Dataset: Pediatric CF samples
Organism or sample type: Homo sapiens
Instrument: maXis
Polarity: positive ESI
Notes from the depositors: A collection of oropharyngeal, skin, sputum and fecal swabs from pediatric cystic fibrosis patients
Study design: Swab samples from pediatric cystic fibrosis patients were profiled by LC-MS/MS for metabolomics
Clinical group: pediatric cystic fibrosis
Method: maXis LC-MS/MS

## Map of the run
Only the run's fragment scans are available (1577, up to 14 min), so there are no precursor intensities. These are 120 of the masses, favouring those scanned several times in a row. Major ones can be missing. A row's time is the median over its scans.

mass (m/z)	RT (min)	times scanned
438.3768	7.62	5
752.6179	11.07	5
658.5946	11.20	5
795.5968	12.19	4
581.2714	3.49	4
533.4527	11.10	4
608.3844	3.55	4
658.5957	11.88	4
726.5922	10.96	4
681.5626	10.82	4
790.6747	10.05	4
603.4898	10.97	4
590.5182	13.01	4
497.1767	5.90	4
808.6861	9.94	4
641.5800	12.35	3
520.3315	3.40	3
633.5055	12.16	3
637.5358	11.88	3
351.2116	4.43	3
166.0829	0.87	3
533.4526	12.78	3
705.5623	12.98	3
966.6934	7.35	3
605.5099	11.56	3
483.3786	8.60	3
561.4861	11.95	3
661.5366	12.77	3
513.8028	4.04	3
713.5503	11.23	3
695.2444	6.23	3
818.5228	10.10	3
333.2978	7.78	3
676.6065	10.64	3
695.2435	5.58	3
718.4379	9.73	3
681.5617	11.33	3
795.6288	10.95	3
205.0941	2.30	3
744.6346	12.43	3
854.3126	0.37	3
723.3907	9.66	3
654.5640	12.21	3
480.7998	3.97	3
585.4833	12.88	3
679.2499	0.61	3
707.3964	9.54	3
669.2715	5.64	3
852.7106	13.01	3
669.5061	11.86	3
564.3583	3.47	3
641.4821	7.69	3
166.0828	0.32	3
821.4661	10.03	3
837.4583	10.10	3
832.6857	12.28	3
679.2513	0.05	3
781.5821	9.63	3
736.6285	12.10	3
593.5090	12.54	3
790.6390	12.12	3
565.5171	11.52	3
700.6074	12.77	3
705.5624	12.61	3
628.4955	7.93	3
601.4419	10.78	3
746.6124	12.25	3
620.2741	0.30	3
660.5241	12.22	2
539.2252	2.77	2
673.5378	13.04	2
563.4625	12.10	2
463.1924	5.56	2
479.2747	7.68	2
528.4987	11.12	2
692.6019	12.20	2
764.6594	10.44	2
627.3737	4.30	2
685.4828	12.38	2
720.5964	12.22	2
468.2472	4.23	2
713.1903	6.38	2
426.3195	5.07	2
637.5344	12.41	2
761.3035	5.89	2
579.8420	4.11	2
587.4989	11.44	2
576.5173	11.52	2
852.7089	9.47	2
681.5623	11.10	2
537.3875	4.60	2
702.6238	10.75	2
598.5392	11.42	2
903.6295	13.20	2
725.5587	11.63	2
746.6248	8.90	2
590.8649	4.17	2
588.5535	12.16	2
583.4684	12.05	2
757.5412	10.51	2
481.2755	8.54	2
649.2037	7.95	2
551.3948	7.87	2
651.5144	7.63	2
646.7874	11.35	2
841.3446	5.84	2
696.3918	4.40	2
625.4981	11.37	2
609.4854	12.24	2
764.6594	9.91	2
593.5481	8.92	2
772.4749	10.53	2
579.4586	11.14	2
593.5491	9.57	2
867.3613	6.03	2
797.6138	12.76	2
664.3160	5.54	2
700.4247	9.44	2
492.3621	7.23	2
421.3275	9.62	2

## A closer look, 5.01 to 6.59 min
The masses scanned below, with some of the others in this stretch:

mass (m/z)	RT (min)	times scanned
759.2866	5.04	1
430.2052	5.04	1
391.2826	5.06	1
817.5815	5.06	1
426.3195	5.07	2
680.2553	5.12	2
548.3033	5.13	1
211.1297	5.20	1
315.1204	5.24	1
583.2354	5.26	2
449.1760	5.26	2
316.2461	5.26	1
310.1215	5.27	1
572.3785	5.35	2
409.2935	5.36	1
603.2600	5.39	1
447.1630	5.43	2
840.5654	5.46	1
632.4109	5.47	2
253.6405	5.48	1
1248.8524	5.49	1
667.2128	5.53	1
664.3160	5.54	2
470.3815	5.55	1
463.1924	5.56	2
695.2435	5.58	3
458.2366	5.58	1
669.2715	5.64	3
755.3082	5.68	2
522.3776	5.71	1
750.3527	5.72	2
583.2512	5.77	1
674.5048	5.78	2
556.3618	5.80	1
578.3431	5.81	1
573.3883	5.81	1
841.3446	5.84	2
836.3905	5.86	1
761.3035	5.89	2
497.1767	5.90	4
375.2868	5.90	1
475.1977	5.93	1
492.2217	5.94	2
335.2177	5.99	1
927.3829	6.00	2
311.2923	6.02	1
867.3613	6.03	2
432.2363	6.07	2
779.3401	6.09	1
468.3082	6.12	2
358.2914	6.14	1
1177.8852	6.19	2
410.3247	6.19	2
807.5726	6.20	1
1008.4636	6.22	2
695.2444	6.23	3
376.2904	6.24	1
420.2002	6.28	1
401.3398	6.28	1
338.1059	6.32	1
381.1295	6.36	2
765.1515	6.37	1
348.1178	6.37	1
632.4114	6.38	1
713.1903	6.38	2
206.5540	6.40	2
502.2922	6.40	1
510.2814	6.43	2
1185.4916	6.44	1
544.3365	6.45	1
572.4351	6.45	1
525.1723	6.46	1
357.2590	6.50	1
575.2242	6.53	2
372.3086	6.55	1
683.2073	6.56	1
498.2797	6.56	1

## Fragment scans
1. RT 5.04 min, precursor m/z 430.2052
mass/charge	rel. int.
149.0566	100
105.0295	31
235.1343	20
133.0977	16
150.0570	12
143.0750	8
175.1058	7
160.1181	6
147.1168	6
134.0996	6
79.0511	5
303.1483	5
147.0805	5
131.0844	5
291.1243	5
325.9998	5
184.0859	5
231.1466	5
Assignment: Ion formula probably C20H32NO9+. A better scan would help confirm this. Much of the strong signal is not assigned to this ion.

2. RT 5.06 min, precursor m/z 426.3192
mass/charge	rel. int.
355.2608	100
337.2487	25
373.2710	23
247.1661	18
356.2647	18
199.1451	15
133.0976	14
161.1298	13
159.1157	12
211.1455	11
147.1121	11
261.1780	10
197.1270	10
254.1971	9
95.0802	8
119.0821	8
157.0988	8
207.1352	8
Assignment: [M+NH4]+ of C24H40O5; probably cholic acid, CC(CCC(=O)O)C1CCC2C3C(O)CC4CC(O)CCC4(C)C3CC(O)C12C or a near isomer. Class: Steroids and steroid derivatives. A better scan would help confirm this.
Fragment ions: 159.1157 = C12H15+; 355.2608 = C24H35O2+; 373.2710 = C24H37O3+ (loss of 2 H2O + NH3)

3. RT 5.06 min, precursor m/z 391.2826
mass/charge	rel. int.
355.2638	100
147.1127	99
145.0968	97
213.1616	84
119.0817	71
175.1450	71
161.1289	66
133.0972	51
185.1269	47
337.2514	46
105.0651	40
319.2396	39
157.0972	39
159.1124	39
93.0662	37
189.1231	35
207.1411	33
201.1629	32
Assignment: The ion is C24H39O4+. A better scan would help confirm this. Much of the strong signal is not assigned to this ion.

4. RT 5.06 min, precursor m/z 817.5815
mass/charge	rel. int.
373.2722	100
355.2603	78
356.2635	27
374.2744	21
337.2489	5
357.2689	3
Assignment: Appears at about the same time as scan 2, and the two masses fit one molecule, C24H40O5, as [M+NH4]+ there and [2M+H]+ here. That would make the ion C48H81O10+.
Fragment ions: 355.2603 = C24H35O2+; 373.2722 = C24H37O3+

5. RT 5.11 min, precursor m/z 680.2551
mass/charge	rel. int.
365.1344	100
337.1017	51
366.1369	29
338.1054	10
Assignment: Tentative formulas, best first: C36H39N3NaO9+, score 0.14.

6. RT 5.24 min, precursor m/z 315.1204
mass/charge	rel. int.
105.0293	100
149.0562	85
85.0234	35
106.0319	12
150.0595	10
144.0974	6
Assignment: The ion is C18H19O5+. Much of the strong signal is not assigned to this ion.

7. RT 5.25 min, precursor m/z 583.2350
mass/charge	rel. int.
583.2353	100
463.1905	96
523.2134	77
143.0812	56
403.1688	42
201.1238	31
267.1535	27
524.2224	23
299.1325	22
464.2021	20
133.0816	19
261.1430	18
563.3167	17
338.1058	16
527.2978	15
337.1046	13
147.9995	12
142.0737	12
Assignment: The ion is C26H40NaO13+. A better scan would help confirm this.

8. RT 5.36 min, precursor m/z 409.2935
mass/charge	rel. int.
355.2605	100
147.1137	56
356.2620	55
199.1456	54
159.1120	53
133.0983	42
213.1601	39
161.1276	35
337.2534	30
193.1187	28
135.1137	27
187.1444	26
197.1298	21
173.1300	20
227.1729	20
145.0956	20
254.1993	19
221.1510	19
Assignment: Likely formula C24H40O5 ([M+H]+, ion C24H41O5+). Much of the strong signal is not assigned to this ion.

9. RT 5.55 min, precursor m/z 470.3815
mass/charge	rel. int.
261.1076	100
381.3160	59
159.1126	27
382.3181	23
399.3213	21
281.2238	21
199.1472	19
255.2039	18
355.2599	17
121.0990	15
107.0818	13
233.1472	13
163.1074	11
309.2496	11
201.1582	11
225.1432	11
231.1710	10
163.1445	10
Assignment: Low-mass fragments fit 163.1074 C6H15N2O3+, 159.1126 C7H15N2O2+.

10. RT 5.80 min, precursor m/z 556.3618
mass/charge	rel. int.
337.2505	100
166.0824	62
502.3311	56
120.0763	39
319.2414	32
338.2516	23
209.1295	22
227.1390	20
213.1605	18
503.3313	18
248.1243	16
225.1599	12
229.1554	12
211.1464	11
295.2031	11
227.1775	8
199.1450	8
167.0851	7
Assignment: [M+H]+ of C33H49NO6, probably Phe-CA, CC(CCC(=O)NC(Cc1ccccc1)C(=O)O)C1CCC2C3C(O)CC4CC(O)CCC4(C)C3CC(O)C12C. Class: Steroids and steroid derivatives.
Candidates for C33H49NO6 [M+H]+, with the chance of each: Phe-CA, CC(CCC(=O)NC(Cc1ccccc1)C(=O)O)C1CCC2C3C(O)CC4CC(O)CCC4(C)C3CC(O)C12C, p=0.79; none of these, p=0.21
Fragment ions: 211.1464 = C16H19+; 319.2414 = C24H31+; 337.2505 = C24H33O+; 502.3311 = C33H44NO3+ (loss of 3 H2O)

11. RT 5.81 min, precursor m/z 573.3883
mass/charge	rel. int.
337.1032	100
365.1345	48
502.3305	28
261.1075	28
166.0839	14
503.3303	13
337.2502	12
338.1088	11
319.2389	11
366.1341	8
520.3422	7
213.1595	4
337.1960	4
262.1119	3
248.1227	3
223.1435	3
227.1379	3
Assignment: Elutes with scan 10, and together they fit one molecule, C33H49NO6, as [M+H]+ there and [M+NH4]+ here. So this ion is probably C33H53N2O6+.

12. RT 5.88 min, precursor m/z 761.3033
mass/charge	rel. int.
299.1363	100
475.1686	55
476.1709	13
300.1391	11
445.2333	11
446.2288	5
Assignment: Tentatively Bilirubin glucuronide, C=CC1=C(C)C(=Cc2[nH]c(Cc3[nH]c(C=C4NC(=O)C(C)=C4C=C)c(C)c3CCC(=O)O)c(CCC(=O)OC3OC(C(=O)O)C(O)C(O)C3O)c2C)NC1=O or a related isomer (C39H44N4O12, [M+H]+). Class: Tetrapyrroles and derivatives.
Candidates for C39H44N4O12 [M+H]+, with the chance of each: Bilirubin glucuronide, C=CC1=C(C)C(=Cc2[nH]c(Cc3[nH]c(C=C4NC(=O)C(C)=C4C=C)c(C)c3CCC(=O)O)c(CCC(=O)OC3OC(C(=O)O)C(O)C(O)C3O)c2C)NC1=O, p=0.23; mono(glucosyluronic acid)bilirubin, C=CC1=C(C)C(=Cc2[nH]c(Cc3[nH]c(C=C4NC(=O)C(C)=C4C=C)c(C)c3CCC(=O)OC3OC(C(=O)O)C(O)C(O)C3O)c(CCC(=O)O)c2C)NC1=O, p=0.21; C=CC1=C(C)C(=Cc2[nH]c(Cc3[nH]c(C=C4NC(=O)C(C)=C4C=C)c(C)c3CCC(=O)O)c(CCC(=O)OC3C(O)C(O)OC(C(=O)O)C3O)c2C)NC1=O, p=0.03; C=CC1=C(C)C(=Cc2[nH]c(Cc3[nH]c(C=C4NC(=O)C(C)=C4C=C)c(C)c3CCC(=O)O)c(CCC(=O)OC3C(O)OC(C(=O)O)C(O)C3O)c2C)NC1=O, p=0.03; none of these, p=0.50
Fragment ions: 299.1363 = C14H21NO6+•; 445.2333 = C24H33N2O6+; 475.1686 = C23H27N2O9+

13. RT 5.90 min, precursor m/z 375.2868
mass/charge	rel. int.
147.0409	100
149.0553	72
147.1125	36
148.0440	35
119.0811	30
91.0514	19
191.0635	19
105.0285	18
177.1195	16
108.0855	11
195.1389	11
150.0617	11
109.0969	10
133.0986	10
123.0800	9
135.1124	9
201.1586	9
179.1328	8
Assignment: Low-mass fragments fit 147.1125 C6H15N2O2+, 135.1124 C5H15N2O2+, 119.0811 C4H11N2O2+.

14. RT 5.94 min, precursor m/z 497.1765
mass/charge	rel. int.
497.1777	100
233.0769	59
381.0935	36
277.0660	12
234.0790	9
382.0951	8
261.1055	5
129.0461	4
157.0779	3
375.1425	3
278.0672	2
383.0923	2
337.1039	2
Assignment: Ion formula probably C25H30NaO9+. A better scan would help confirm this.
Fragment ions: 233.0769 = C11H14NaO4+; 277.0660 = C12H14NaO6+; 375.1425 = C20H23O7+ (loss of C5H7NaO2); 381.0935 = C19H18NaO7+ (loss of C6H12O2); 497.1777 = precursor

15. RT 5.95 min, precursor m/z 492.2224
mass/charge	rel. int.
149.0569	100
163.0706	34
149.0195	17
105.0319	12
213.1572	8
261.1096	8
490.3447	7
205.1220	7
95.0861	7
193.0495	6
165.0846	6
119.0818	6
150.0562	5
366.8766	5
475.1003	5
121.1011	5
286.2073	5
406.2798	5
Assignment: The ion is C25H34NO9+. A better scan would help confirm this. Much of the strong signal is not assigned to this ion.

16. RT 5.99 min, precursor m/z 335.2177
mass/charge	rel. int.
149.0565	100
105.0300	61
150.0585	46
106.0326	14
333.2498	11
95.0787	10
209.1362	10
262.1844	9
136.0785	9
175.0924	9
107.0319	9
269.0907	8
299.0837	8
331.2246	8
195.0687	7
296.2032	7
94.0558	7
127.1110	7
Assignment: Ion formula probably C18H32NaO4+.
Fragment ions: 105.0300 = C5H6NaO+; 127.1110 = C8H15O+; 149.0565 = C7H10NaO2+ (loss of C11H22O2)

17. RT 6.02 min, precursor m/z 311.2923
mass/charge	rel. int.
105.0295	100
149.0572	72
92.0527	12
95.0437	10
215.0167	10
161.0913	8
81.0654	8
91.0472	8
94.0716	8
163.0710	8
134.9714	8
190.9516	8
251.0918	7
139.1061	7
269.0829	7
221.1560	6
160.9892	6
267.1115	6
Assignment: No annotation.

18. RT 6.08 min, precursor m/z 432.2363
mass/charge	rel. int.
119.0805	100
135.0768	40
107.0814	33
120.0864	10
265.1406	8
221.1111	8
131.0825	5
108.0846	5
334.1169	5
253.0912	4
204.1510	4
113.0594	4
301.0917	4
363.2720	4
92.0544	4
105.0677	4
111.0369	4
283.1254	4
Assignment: Ion formula probably C24H34NO6+. Much of the strong signal is not assigned to this ion.

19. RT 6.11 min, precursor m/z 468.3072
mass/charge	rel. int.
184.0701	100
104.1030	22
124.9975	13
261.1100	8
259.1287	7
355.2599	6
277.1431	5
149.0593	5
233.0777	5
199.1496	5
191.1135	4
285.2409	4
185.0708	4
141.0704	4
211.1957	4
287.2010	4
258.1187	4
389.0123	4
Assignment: The ion is C22H47NO7P+.

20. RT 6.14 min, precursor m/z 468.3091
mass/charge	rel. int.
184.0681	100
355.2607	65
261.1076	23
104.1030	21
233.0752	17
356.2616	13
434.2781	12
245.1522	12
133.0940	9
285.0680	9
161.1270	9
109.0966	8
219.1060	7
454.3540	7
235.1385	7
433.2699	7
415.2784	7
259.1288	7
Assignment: The ion is C22H47NO7P+. A better scan would help confirm this. Much of the strong signal is not assigned to this ion.

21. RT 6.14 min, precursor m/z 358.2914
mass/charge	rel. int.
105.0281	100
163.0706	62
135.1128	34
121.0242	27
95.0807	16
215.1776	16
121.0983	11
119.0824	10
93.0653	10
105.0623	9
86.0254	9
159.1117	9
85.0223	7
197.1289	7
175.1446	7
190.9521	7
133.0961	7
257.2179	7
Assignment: Low-mass fragments fit 133.0961 C5H13N2O2+.

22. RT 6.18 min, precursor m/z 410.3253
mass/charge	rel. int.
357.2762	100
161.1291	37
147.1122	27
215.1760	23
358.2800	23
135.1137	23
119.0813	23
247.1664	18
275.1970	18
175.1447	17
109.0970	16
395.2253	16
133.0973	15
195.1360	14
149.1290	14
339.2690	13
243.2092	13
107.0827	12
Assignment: The ion is C24H44NO4+. A better scan would help confirm this. Much of the strong signal is not assigned to this ion.

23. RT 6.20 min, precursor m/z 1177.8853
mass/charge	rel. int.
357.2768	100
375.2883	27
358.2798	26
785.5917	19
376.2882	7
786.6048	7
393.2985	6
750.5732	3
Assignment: Ion formula probably C71H122N2O9P+. A better scan would help confirm this.
Fragment ions: 357.2768 = C24H37O2+; 375.2883 = C24H39O3+; 393.2985 = C24H41O4+

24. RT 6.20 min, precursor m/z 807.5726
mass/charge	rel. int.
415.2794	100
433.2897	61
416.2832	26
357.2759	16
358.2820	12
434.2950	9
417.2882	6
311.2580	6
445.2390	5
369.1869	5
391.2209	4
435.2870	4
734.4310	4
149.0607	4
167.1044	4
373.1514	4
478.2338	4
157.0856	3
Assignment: The ion is C48H80NaO8+. Class: Steroids and steroid derivatives.
Fragment ions: 311.2580 = C19H35O3+; 369.1869 = C17H30NaO7+; 415.2794 = C24H40NaO4+

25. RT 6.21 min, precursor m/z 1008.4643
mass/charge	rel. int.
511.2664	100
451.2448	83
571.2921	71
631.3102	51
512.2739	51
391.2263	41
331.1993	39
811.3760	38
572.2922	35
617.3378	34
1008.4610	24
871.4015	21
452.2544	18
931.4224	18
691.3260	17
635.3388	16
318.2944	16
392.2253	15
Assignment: Ion formula probably C46H74NO23+. This ion alone may not settle the call.
Fragment ions: 391.2263 = C26H31O3+; 392.2253 = C18H34NO8+; 451.2448 = C28H35O5+; 452.2544 = C28H36O5+•; 511.2664 = C30H39O7+; 512.2739 = C30H40O7+•; 571.2921 = C25H47O14+; 572.2922 = C24H46NO14+; 617.3378 = C27H53O15+; 631.3102 = C34H47O11+; 635.3388 = C34H51O11+; 871.4015 = C38H65NO21+•; 931.4224 = C40H69NO23+•; 1008.4610 = precursor

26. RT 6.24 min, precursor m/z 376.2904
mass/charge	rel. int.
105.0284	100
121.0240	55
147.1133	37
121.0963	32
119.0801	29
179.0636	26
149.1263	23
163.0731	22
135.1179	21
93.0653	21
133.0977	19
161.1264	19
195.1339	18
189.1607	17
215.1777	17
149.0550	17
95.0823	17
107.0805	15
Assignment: Ion formula probably C24H39O3+. What was isolated is the M+1 isotope of that ion.

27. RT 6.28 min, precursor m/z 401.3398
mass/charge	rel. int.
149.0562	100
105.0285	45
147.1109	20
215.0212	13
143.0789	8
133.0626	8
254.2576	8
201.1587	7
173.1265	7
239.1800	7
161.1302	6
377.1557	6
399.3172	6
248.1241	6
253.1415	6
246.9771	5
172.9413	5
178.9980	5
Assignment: Ion formula probably C27H45O2+. Much of the strong signal is not assigned to this ion.

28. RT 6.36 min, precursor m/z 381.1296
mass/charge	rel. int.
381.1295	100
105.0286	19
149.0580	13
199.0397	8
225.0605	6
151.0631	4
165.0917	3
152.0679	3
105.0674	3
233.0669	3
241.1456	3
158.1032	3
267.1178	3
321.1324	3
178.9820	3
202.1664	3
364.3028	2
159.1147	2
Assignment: Ion formula probably C20H22NaO6+. A better scan would help confirm this.

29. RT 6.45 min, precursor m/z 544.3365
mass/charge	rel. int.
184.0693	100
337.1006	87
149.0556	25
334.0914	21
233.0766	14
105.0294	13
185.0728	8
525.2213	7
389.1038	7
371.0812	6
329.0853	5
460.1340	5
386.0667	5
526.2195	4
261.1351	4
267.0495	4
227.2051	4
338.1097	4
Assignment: Ion formula probably C28H51NO7P+. Much of the strong signal is not assigned to this ion.

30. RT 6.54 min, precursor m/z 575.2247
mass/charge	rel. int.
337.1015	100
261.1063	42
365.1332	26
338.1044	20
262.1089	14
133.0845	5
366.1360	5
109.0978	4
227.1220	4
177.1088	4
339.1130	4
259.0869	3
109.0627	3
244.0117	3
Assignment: Ion formula probably C31H36NaO9+.

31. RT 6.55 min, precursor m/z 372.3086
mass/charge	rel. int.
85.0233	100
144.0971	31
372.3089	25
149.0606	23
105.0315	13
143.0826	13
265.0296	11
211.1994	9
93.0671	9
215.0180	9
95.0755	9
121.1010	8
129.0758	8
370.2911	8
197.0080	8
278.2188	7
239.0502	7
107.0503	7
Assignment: Ion formula probably C21H42NO4+. Much of the strong signal is not assigned to this ion.

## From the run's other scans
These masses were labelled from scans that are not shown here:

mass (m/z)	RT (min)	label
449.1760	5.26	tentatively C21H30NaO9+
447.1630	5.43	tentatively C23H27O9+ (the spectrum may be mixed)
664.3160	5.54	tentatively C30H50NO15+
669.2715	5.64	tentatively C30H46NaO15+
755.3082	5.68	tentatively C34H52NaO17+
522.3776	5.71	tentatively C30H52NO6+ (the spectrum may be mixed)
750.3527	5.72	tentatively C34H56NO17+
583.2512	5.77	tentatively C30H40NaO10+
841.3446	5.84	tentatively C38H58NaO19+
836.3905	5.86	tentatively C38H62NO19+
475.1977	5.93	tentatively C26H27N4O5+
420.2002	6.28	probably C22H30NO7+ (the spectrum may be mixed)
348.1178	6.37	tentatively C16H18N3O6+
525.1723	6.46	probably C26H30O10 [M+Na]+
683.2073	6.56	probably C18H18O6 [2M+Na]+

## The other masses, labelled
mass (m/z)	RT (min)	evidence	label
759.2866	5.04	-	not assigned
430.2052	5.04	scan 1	tentatively C20H32NO9+ (the spectrum may be mixed)
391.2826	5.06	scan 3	probably C24H39O4+ (the spectrum may be mixed)
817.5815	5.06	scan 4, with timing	probably [2M+H]+ of the molecule that gives 426.3195 (likely cholic acid or an isomer)
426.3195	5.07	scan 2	likely cholic acid or an isomer, C24H40O5 [M+NH4]+
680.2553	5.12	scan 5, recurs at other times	not assigned (perhaps background, or a peak's tail)
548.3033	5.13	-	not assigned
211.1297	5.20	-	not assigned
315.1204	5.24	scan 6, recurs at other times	probably C18H19O5+ (the spectrum may be mixed) (perhaps background, or a peak's tail)
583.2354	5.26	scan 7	probably C26H40NaO13+
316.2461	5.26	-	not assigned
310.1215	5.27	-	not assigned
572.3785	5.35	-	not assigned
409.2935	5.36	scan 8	probably C24H40O5 [M+H]+ (the spectrum may be mixed)
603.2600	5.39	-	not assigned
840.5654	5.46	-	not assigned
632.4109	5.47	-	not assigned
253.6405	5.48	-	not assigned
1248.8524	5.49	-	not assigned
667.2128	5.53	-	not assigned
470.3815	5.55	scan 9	not assigned
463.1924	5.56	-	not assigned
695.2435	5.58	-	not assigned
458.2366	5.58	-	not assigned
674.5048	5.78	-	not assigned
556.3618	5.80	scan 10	likely Phe-CA, C33H49NO6 [M+H]+
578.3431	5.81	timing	probably [M+Na]+ of the molecule that gives 556.3618 (likely Phe-CA)
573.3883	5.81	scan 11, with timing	probably [M+NH4]+ of the molecule that gives 556.3618 (likely Phe-CA)
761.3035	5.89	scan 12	tentatively Bilirubin glucuronide or an isomer, C39H44N4O12 [M+H]+
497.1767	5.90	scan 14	tentatively C25H30NaO9+
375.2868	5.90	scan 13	not assigned
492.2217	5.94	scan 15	probably C25H34NO9+ (the spectrum may be mixed)
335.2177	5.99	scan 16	tentatively C18H32NaO4+
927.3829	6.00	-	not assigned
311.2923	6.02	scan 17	not assigned
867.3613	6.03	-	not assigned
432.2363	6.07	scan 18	tentatively C24H34NO6+ (the spectrum may be mixed)
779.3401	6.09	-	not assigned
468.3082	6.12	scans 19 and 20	probably C22H47NO7P+
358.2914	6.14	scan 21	not assigned
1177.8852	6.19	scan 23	tentatively C71H122N2O9P+
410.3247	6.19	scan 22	probably C24H44NO4+ (the spectrum may be mixed)
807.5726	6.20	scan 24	C48H80NaO8+
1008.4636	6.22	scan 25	tentatively C46H74NO23+
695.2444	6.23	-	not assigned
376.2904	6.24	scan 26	perhaps an isotope peak of C24H39O3+
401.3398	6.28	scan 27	tentatively C27H45O2+ (the spectrum may be mixed)
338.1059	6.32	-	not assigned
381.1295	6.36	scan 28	tentatively C20H22NaO6+
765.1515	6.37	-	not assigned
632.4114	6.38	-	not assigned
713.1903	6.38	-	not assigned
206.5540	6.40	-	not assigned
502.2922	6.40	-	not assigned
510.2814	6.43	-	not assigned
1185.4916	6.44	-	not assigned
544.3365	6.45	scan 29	tentatively C28H51NO7P+ (the spectrum may be mixed)
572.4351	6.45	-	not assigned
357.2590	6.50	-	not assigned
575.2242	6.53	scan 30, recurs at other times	tentatively C31H36NaO9+ (perhaps background, or a peak's tail)
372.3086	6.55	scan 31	tentatively C21H42NO4+ (the spectrum may be mixed)
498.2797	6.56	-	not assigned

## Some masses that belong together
- At 5.07 min, 2 masses probably come from one molecule, likely cholic acid or an isomer (C24H40O5): 426.3195 [M+NH4]+ and 817.5815 [2M+H]+.
- At 5.80 min, 3 masses probably come from one molecule, likely Phe-CA (C33H49NO6): 556.3618 [M+H]+, 578.3431 [M+Na]+ and 573.3883 [M+NH4]+.